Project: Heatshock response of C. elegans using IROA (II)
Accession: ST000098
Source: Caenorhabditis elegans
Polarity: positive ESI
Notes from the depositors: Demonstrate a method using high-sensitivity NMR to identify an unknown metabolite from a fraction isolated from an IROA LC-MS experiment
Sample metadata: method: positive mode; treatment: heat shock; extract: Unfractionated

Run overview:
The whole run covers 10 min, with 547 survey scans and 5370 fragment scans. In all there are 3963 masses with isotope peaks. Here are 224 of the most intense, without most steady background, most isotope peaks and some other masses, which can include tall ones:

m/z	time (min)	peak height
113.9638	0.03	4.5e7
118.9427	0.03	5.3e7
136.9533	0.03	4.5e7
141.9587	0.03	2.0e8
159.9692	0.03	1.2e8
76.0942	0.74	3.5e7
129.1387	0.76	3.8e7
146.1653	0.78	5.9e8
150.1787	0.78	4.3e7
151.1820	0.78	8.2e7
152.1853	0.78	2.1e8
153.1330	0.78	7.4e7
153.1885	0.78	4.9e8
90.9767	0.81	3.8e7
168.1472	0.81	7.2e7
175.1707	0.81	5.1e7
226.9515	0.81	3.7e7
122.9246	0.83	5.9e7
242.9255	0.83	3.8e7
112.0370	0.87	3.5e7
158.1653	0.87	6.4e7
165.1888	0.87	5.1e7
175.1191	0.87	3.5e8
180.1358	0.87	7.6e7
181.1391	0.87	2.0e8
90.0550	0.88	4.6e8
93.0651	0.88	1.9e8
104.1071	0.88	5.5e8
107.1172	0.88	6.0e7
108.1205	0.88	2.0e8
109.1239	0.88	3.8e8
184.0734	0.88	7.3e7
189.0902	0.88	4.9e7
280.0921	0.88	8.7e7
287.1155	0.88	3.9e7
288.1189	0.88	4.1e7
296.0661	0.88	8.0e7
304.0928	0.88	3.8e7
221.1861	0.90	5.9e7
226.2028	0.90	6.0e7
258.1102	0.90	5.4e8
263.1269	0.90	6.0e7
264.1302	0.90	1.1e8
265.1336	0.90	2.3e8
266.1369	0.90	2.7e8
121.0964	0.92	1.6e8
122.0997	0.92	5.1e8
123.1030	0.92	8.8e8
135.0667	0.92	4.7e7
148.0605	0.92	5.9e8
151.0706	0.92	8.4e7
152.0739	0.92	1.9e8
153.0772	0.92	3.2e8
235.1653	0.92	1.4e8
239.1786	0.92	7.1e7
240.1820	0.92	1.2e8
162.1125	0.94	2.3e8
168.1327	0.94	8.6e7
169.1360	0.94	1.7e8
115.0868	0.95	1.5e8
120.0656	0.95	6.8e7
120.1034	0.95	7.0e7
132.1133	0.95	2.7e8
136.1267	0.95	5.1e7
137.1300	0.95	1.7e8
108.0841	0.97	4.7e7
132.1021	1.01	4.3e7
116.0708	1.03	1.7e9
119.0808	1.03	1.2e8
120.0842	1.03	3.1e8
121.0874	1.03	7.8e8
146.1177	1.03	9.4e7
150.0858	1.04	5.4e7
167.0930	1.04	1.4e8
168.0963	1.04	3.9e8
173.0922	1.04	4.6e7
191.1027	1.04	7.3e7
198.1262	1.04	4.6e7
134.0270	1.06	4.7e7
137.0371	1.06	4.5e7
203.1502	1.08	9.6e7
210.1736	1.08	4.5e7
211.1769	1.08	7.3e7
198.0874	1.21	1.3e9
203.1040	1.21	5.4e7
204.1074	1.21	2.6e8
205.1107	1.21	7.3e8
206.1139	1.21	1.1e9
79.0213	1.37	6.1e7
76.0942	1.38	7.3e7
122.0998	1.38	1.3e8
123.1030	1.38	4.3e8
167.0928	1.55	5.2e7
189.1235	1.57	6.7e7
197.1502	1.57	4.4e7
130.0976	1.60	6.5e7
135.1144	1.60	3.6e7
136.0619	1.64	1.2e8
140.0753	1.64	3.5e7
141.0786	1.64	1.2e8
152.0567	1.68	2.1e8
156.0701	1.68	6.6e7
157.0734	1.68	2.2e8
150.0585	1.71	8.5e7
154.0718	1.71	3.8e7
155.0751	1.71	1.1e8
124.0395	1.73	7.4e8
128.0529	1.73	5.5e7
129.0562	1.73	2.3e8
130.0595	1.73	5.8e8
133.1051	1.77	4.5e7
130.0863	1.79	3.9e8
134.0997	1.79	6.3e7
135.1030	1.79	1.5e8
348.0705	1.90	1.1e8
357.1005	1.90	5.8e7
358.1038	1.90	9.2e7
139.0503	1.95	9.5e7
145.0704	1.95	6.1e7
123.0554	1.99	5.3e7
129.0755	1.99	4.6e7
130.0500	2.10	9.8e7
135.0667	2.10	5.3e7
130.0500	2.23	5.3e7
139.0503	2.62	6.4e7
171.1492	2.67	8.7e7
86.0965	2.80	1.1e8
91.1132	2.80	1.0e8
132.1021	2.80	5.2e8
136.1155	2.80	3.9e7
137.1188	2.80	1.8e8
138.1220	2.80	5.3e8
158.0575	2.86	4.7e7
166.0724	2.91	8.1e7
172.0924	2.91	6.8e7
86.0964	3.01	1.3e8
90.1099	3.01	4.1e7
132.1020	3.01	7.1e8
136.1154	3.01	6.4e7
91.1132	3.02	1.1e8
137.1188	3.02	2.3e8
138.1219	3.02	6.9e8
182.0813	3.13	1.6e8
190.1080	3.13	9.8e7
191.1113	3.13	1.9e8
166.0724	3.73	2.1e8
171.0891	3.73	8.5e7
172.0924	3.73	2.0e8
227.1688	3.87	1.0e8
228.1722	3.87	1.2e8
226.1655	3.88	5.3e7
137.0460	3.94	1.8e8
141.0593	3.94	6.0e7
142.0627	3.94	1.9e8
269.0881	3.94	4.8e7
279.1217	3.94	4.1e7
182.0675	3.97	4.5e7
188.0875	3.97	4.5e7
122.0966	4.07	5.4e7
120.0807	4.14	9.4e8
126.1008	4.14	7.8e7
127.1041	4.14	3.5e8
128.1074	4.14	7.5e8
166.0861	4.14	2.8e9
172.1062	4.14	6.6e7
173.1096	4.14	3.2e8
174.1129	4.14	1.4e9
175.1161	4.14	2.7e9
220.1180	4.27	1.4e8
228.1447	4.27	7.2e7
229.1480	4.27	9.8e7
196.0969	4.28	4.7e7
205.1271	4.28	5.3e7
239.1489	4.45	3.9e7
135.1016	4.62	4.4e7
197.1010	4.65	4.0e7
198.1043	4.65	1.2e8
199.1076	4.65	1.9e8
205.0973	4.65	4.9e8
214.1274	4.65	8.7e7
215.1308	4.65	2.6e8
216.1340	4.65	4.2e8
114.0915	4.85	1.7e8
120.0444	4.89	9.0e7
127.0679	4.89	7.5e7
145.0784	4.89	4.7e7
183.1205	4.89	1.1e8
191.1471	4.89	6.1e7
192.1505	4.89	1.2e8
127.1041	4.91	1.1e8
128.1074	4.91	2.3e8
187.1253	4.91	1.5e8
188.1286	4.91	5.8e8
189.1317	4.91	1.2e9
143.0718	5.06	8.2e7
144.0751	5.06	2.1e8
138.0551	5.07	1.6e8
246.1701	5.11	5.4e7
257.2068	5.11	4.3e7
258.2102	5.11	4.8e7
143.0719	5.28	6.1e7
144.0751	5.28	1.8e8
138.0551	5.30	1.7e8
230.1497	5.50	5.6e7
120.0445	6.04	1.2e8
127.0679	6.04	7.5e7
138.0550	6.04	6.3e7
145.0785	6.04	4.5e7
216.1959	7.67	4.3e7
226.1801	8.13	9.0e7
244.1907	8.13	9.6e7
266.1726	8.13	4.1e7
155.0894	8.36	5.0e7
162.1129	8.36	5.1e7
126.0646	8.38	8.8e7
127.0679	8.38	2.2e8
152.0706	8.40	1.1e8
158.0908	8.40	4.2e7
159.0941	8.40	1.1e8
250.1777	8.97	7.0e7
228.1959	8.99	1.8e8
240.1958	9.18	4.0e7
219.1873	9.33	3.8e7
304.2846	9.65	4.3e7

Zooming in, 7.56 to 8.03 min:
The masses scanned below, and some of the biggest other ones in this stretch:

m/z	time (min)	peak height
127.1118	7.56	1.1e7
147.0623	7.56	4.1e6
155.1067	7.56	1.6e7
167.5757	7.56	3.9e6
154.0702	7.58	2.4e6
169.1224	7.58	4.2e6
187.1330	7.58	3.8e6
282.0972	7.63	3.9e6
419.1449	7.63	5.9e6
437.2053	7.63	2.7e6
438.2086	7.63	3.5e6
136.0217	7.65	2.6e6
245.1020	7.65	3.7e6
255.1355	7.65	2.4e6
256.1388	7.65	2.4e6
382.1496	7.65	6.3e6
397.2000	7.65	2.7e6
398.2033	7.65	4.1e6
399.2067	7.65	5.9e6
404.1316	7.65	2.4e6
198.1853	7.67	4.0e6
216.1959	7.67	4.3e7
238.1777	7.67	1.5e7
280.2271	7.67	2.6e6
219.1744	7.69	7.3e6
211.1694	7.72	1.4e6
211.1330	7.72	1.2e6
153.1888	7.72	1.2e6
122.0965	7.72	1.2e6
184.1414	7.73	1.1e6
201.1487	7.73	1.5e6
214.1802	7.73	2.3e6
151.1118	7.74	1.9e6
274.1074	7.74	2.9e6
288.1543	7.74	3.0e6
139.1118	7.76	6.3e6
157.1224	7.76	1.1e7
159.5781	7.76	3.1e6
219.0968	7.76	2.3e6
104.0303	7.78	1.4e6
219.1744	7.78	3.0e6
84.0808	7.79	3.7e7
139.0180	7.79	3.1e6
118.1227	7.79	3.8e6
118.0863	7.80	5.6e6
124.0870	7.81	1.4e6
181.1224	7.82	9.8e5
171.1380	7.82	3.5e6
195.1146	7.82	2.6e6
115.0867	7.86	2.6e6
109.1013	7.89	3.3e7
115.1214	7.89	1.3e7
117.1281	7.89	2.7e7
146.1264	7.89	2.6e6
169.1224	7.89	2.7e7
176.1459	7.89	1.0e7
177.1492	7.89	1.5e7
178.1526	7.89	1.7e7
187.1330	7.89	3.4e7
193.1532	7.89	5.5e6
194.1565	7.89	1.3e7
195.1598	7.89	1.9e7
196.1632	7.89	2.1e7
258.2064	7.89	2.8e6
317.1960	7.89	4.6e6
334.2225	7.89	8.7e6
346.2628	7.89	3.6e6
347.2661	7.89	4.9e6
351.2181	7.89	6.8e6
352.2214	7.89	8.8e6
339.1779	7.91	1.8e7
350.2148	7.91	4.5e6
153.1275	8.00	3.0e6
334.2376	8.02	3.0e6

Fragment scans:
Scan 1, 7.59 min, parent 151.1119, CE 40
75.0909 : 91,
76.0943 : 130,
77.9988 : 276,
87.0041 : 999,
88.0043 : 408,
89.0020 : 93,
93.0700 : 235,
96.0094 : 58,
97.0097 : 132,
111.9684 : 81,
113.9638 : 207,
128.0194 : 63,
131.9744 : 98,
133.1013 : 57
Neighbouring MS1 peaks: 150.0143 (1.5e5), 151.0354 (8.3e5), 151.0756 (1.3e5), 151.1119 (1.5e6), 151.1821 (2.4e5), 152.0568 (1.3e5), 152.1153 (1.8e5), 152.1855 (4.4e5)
Tentative composition C10H15O+. Some main peaks are unassigned, so the spectrum may be mixed. The spectrum may be mixed.

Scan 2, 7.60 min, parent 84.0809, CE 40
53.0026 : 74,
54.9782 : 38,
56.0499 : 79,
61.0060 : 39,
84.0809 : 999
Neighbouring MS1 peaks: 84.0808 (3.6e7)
Tentative composition C5H10N+. Possibly formed in the source.

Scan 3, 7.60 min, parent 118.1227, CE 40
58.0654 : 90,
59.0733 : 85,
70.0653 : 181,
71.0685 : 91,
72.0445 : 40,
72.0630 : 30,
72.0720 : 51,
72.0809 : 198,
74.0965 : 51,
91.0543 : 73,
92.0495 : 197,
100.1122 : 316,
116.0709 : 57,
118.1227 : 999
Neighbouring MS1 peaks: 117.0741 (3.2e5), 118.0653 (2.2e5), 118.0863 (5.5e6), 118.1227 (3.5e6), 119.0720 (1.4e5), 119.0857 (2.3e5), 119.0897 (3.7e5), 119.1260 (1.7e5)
[M+H]+ of C6H15NO; best candidate, uncertain: N,N-Diethylethanolamine, CCN(CC)CCO. Confidence 0.61. The spectrum may be mixed.
Fragment ions: 58.0654 C3H8N+ loss of C3H8O; 70.0653 C4H8N+; 72.0809 C4H10N+ loss of C2H6O; 74.0965 C4H12N+ loss of C2H4O; 100.1122 C6H14N+ loss of H2O; 118.1227 C6H16NO+ precursor
Chance of each structure for C6H15NO [M+H]+: N,N-Diethylethanolamine, CCN(CC)CCO (0.61); none of these (0.39)

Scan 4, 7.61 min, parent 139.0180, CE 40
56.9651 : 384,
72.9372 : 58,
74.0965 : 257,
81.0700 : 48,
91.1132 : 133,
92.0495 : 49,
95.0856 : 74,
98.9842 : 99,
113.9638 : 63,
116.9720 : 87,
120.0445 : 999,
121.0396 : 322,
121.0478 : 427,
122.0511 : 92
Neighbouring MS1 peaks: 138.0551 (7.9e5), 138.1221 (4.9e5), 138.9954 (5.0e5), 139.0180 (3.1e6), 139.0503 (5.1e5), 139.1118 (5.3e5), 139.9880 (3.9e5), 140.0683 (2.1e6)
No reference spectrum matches. No confident formula.

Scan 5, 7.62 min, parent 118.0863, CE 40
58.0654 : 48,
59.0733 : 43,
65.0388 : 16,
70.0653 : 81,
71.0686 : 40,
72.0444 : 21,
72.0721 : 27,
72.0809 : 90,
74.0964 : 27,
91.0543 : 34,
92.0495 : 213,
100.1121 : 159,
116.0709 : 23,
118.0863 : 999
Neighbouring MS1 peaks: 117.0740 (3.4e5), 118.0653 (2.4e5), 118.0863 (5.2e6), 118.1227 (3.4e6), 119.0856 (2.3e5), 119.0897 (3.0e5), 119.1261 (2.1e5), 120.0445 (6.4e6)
The ion is C5H12NO2+.

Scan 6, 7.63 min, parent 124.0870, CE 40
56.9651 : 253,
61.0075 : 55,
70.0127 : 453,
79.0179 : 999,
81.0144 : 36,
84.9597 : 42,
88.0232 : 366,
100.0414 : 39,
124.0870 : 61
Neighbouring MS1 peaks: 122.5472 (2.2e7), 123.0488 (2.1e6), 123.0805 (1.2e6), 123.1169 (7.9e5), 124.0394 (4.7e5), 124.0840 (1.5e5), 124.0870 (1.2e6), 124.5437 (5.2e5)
The ion is C6H10N3+. This ion alone may not settle the call. Some main peaks are unassigned, so the spectrum may be mixed. The spectrum may be mixed.

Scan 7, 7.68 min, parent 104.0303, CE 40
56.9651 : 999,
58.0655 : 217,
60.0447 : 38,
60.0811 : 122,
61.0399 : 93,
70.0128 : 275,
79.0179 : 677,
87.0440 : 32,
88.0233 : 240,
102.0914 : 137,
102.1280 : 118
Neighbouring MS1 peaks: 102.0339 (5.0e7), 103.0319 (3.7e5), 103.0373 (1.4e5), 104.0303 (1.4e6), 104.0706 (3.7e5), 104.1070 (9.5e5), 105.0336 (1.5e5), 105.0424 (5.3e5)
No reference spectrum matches. No confident formula. The spectrum may be mixed.

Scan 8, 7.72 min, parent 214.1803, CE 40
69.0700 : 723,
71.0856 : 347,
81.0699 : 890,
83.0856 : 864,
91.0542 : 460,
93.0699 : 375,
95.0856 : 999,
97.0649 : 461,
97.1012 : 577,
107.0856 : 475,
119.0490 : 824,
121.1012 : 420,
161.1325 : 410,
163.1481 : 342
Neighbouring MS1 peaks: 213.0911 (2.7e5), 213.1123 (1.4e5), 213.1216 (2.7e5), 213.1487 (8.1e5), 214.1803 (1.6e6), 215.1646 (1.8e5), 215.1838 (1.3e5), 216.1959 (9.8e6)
Tentative composition C12H24NO2+. Confidence 0.87.
Fragment ions: 69.0700 C5H9+; 71.0856 C5H11+; 81.0699 C6H9+; 83.0856 C6H11+; 91.0542 C7H7+; 93.0699 C7H9+; 95.0856 C7H11+; 97.0649 C6H9O+; 97.1012 C7H13+; 107.0856 C8H11+; 121.1012 C9H13+; 161.1325 C12H17+ loss of 2 H2O + NH3

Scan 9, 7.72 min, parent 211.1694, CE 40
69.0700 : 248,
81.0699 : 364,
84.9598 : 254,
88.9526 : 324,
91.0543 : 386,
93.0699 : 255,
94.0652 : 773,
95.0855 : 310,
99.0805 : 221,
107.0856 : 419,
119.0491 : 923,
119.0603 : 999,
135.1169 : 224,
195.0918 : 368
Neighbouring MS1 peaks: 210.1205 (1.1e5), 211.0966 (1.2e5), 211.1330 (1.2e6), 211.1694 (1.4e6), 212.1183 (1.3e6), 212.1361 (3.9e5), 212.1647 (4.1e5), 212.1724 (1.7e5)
Ion C13H23O2+, likely [M+H]+ of C13H22O2; structure open. Confidence 0.93. The spectrum may be mixed.
Fragment ions: 69.0700 C5H9+; 81.0699 C6H9+; 91.0543 C7H7+; 93.0699 C7H9+; 95.0855 C7H11+; 99.0805 C6H11O+; 107.0856 C8H11+; 135.1169 C10H15+ loss of C3H8O2

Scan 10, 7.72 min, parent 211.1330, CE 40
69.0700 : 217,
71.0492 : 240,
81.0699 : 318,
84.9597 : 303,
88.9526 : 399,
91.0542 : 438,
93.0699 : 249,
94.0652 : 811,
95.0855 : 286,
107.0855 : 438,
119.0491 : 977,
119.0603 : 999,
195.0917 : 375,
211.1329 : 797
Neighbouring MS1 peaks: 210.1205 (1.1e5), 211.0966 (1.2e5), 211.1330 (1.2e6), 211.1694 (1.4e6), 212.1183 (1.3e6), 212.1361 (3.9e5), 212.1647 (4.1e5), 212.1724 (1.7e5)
Tentative composition C12H19O3+. Confidence 0.87. The spectrum may be mixed.
Fragment ions: 69.0700 C5H9+; 71.0492 C4H7O+; 81.0699 C6H9+; 91.0542 C7H7+; 93.0699 C7H9+; 95.0855 C7H11+; 107.0855 C8H11+; 211.1329 C12H19O3+ precursor

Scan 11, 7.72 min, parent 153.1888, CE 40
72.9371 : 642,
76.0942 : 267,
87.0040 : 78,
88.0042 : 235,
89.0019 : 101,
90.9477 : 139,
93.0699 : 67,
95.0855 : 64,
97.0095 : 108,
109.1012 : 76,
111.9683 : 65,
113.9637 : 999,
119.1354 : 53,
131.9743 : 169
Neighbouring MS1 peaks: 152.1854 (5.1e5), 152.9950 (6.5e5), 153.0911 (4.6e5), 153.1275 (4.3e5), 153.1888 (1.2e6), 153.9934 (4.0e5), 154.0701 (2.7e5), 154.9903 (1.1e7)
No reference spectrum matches. No confident formula. The spectrum may be mixed.

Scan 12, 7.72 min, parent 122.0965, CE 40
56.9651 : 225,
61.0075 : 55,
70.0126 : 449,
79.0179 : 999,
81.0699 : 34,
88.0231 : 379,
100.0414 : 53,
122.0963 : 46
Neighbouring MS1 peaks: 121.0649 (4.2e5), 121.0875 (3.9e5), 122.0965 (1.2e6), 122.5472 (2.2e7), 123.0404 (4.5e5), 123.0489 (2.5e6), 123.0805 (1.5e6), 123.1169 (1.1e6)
Tentative composition C8H12N+. The call may need more than this one scan. Some main peaks are unassigned, so the spectrum may be mixed. The spectrum may be mixed.

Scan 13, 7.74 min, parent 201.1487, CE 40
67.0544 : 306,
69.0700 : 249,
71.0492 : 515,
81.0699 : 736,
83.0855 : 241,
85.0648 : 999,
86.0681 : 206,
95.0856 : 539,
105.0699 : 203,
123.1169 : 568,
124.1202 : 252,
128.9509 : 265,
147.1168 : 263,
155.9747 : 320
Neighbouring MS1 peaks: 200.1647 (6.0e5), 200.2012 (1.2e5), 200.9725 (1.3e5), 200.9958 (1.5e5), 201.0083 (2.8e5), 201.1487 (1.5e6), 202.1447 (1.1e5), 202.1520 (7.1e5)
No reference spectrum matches. No confident formula. Precursor loses 3 H2O to 147.1168. By mass alone: 123.1169 C9H15+, 95.0856 C7H11+, 85.0648 C5H9O+, 83.0855 C6H11+, 81.0699 C6H9+, 71.0492 C4H7O+, 69.0700 C5H9+, 67.0544 C5H7+.

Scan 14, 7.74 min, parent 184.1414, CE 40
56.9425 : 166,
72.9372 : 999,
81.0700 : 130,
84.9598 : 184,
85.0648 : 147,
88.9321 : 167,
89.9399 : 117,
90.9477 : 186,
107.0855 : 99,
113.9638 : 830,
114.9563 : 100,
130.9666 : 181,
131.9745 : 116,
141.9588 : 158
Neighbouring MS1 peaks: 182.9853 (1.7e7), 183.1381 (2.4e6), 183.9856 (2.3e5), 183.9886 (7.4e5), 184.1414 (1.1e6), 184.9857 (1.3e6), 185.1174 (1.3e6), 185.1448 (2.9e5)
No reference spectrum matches. No confident formula. The spectrum may be mixed.

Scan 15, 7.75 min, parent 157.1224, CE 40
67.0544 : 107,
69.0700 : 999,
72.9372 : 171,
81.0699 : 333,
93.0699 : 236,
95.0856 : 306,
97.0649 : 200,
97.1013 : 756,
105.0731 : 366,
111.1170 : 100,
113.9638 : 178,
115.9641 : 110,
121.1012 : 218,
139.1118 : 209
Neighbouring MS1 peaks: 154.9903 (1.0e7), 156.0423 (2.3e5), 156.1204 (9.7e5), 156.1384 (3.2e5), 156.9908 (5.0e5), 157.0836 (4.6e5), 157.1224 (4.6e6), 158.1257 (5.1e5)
Ion C9H17O2+, likely [M+H]+ of C9H16O2; structure open. Confidence 0.89. Class: Lactones.
Fragment ions: 67.0544 C5H7+ loss of C4H10O2; 69.0700 C5H9+ loss of C4H8O2; 81.0699 C6H9+ loss of C3H8O2; 93.0699 C7H9+; 95.0856 C7H11+ loss of C2H6O2; 97.0649 C6H9O+ loss of C3H8O; 97.1013 C7H13+ loss of C2H4O2; 111.1170 C8H15+ loss of CH2O2; 121.1012 C9H13+ loss of 2 H2O; 139.1118 C9H15O+ loss of H2O
Chance of each structure for C9H16O2 [M+H]+: Delta-nonalactone, CCCCC1CCCC(=O)O1 (0.28); -Nonanolactone, CCCCCC1CCC(=O)O1 (0.14); 3-Methyl-4-octanolide, CCCCC1OC(=O)CC1C (0.05); 4-Hydroxynonenal, CCCCCC(O)C=CC=O (0.03); none of these (0.50)

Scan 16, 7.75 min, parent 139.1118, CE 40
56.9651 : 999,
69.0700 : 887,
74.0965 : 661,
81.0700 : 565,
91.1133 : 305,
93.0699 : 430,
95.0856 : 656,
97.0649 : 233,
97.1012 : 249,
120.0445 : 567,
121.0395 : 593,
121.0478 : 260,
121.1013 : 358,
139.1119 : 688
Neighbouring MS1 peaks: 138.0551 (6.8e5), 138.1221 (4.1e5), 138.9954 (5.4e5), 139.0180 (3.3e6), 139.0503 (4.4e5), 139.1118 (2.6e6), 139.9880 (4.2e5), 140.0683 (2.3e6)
Elutes with scan 15, and together they fit one molecule, C9H16O2, as [M+H]+ there and [M+H-H2O]+ here. The ion is then C9H15O+.

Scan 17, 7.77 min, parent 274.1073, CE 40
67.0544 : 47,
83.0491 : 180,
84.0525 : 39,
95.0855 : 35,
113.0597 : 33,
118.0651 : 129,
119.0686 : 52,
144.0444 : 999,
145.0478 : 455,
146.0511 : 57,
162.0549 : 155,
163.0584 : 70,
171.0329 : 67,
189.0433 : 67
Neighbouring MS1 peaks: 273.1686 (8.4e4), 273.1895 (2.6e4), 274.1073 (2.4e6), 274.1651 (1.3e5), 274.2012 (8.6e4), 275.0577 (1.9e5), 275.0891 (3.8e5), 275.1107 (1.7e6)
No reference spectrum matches. No confident formula. By mass alone: 118.0651 C8H8N+, 83.0491 C5H7O+.

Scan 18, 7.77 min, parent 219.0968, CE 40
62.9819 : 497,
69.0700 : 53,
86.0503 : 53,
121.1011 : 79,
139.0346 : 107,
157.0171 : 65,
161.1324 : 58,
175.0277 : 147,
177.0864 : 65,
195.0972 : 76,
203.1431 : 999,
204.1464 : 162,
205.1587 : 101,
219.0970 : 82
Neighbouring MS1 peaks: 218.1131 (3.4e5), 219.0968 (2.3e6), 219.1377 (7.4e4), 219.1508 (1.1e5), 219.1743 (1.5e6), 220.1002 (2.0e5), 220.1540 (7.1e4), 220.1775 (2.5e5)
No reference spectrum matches. No confident formula.

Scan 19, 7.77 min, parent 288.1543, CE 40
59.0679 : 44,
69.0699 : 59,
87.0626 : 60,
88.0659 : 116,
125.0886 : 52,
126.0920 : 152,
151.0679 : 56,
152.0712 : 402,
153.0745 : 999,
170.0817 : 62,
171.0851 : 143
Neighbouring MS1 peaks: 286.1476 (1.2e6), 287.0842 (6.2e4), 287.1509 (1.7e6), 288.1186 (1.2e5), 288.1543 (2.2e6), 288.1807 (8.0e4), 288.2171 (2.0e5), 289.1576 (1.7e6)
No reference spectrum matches. No confident formula. By mass alone: 170.0817 C8H12NO3+, 69.0699 C5H9+.

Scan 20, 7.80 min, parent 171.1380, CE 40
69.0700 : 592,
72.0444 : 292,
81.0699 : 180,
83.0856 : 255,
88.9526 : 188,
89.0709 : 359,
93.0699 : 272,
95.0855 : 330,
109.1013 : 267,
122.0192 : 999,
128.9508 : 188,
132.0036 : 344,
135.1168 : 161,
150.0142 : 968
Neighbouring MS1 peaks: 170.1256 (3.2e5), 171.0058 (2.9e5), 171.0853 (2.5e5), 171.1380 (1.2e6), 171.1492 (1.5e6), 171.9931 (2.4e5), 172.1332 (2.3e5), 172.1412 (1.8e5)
Ion C10H19O2+, likely [M+H]+ of C10H18O2; structure open. Some main peaks are unassigned, so the spectrum may be mixed. The spectrum may be mixed.

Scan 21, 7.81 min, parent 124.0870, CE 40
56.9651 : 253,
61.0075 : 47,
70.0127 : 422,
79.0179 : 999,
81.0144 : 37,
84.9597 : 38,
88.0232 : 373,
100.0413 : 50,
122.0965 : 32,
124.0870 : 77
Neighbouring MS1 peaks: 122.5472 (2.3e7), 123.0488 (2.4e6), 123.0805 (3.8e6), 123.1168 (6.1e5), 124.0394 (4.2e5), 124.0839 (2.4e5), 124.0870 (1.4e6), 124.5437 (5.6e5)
The ion is C6H10N3+. This ion alone may not settle the call. The spectrum may be mixed.

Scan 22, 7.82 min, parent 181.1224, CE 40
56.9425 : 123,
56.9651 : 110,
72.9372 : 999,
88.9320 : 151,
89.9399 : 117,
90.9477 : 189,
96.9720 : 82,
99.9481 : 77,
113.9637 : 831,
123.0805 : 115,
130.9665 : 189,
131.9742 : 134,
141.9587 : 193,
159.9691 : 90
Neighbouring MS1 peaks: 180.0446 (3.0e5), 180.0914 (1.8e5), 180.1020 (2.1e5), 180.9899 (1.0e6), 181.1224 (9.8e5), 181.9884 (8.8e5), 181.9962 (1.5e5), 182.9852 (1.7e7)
Likely inorganic or metal-containing ion. Confidence 0.80. The spectrum may be mixed.

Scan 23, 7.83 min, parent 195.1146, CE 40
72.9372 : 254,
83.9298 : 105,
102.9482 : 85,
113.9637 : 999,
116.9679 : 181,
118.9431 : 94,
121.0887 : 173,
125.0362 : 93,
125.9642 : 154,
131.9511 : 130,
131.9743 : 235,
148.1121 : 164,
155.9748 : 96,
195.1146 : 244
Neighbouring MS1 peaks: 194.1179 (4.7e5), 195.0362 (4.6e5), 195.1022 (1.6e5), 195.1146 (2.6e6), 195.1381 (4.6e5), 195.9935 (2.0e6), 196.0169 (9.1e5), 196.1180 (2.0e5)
Tentative composition C8H20O3P+. The call may need more than this one scan. Some main peaks are unassigned, so the spectrum may be mixed.

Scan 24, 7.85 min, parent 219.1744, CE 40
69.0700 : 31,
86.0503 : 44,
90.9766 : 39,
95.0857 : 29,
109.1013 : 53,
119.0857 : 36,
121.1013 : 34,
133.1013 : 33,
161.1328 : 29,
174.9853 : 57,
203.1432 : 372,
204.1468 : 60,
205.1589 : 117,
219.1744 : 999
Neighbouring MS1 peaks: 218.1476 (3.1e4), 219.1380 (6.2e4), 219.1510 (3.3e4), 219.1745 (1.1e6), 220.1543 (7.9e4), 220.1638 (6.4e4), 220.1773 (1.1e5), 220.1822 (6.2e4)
The ion is C15H23O+. Confidence 0.99.
Fragment ions: 69.0700 C5H9+; 95.0857 C7H11+; 109.1013 C8H13+; 119.0857 C9H11+; 121.1013 C9H13+ loss of C6H10O; 133.1013 C10H13+ loss of C5H10O; 161.1328 C12H17+ loss of C3H6O; 203.1432 C14H19O+ loss of CH4; 205.1589 C14H21O+ loss of CH2; 219.1744 C15H23O+ precursor

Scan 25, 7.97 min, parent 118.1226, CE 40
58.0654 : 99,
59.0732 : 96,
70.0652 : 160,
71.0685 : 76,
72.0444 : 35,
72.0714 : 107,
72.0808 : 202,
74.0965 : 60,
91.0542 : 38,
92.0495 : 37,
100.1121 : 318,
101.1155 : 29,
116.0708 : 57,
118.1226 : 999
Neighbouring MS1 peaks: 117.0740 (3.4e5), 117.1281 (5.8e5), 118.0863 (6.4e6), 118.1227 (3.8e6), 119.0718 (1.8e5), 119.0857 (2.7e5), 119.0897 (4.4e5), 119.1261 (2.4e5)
[M+H]+ of C6H15NO; best candidate, uncertain: N,N-Diethylethanolamine, CCN(CC)CCO. Confidence 0.61. Class: Organonitrogen compounds. The spectrum may be mixed.
Fragment ions: 58.0654 C3H8N+ loss of C3H8O; 70.0652 C4H8N+; 72.0808 C4H10N+ loss of C2H6O; 74.0965 C4H12N+ loss of C2H4O; 100.1121 C6H14N+ loss of H2O; 118.1226 C6H16NO+ precursor
Chance of each structure for C6H15NO [M+H]+: N,N-Diethylethanolamine, CCN(CC)CCO (0.61); none of these (0.39)

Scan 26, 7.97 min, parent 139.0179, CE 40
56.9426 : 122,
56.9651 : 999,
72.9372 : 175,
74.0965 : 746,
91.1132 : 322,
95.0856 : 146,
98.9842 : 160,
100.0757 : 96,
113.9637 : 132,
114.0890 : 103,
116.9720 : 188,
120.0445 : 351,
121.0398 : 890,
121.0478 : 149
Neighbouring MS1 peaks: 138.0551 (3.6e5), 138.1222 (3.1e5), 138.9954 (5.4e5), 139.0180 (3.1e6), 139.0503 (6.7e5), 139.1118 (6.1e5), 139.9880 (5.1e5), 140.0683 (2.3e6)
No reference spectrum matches. No confident formula.

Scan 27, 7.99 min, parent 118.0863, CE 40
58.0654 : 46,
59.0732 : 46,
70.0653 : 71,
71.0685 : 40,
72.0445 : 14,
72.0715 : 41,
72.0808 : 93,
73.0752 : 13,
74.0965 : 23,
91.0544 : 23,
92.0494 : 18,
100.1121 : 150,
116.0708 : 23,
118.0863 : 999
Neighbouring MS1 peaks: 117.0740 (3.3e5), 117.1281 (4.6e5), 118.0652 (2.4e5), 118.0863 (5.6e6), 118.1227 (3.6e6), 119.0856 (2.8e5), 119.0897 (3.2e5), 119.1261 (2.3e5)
The ion is C5H12NO2+.

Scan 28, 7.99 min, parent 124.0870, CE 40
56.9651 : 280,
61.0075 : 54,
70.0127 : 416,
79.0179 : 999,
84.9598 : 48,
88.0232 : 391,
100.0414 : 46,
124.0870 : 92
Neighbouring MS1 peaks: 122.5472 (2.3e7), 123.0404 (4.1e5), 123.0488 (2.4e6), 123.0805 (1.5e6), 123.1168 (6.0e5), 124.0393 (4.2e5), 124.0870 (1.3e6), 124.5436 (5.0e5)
Tentative composition C6H10N3+. The call may need more than this one scan. Some main peaks are unassigned, so the spectrum may be mixed. The spectrum may be mixed.

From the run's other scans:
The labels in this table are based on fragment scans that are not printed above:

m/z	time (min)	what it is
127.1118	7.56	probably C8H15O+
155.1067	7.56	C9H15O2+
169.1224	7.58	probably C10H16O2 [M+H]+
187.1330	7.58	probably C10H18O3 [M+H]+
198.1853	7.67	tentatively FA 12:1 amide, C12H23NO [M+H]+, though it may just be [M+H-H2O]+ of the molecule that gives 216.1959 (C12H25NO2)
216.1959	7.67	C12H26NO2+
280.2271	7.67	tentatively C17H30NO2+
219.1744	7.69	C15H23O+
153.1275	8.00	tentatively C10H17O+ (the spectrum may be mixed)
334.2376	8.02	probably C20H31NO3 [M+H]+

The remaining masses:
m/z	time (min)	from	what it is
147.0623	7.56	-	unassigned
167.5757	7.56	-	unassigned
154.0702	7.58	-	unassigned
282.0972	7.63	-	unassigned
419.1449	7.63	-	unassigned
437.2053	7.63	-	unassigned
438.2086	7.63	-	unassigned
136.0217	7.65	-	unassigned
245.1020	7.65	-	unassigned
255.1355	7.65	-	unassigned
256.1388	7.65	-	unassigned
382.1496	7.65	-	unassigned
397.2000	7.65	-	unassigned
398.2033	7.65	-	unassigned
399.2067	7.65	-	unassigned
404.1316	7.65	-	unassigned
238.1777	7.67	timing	probably [M+Na]+ of the molecule that gives 216.1959 (C12H25NO2)
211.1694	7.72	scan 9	probably C13H22O2 [M+H]+ (the spectrum may be mixed)
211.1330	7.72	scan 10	tentatively C12H19O3+ (the spectrum may be mixed)
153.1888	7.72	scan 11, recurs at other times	unassigned (perhaps background, or a peak's tail)
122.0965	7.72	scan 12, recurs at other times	tentatively C8H12N+ (the spectrum may be mixed) (perhaps background, or a peak's tail)
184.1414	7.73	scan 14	unassigned
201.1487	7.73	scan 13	unassigned
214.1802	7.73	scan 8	tentatively C12H24NO2+
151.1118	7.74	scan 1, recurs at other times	tentatively C10H15O+ (the spectrum may be mixed) (perhaps background, or a peak's tail)
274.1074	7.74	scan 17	unassigned
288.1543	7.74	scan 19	unassigned
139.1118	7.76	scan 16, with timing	probably [M+H-H2O]+ of the molecule that gives 157.1224 (C9H16O2)
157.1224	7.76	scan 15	probably C9H16O2 [M+H]+
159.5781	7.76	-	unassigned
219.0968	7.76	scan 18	unassigned
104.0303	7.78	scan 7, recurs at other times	unassigned (perhaps background, or a peak's tail)
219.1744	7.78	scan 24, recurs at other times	C15H23O+ (perhaps background, or a peak's tail)
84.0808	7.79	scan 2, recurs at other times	tentatively C5H10N+ (perhaps background, or a peak's tail)
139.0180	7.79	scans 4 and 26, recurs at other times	unassigned (perhaps background, or a peak's tail)
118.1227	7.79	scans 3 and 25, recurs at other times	tentatively N,N-Diethylethanolamine, C6H15NO [M+H]+ (the spectrum may be mixed), usually a lab contaminant (perhaps background, or a peak's tail)
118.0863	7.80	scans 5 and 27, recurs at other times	probably C5H12NO2+ (perhaps background, or a peak's tail)
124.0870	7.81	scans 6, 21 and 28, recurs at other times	probably C6H10N3+ (the spectrum may be mixed) (perhaps background, or a peak's tail)
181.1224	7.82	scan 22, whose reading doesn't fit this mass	unassigned
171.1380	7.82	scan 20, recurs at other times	probably C10H18O2 [M+H]+ (the spectrum may be mixed) (perhaps background, or a peak's tail)
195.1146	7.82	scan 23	tentatively C8H20O3P+ (the spectrum may be mixed)
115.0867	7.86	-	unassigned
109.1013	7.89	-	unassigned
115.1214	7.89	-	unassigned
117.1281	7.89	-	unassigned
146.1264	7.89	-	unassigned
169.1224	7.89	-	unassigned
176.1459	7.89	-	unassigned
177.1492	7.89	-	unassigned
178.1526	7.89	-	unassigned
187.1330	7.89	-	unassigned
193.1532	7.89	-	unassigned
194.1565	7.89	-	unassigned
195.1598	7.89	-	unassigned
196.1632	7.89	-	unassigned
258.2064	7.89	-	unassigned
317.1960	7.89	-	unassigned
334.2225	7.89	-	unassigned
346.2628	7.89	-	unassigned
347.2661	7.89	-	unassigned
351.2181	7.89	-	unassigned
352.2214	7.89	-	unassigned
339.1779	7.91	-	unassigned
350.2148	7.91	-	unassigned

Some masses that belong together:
- At 7.67 min, 2 masses probably come from one molecule, C12H25NO2: 216.1959 [M+H]+ and 238.1777 [M+Na]+.
- At 7.76 min, 2 masses probably come from one molecule, C9H16O2: 157.1224 [M+H]+ and 139.1118 [M+H-H2O]+.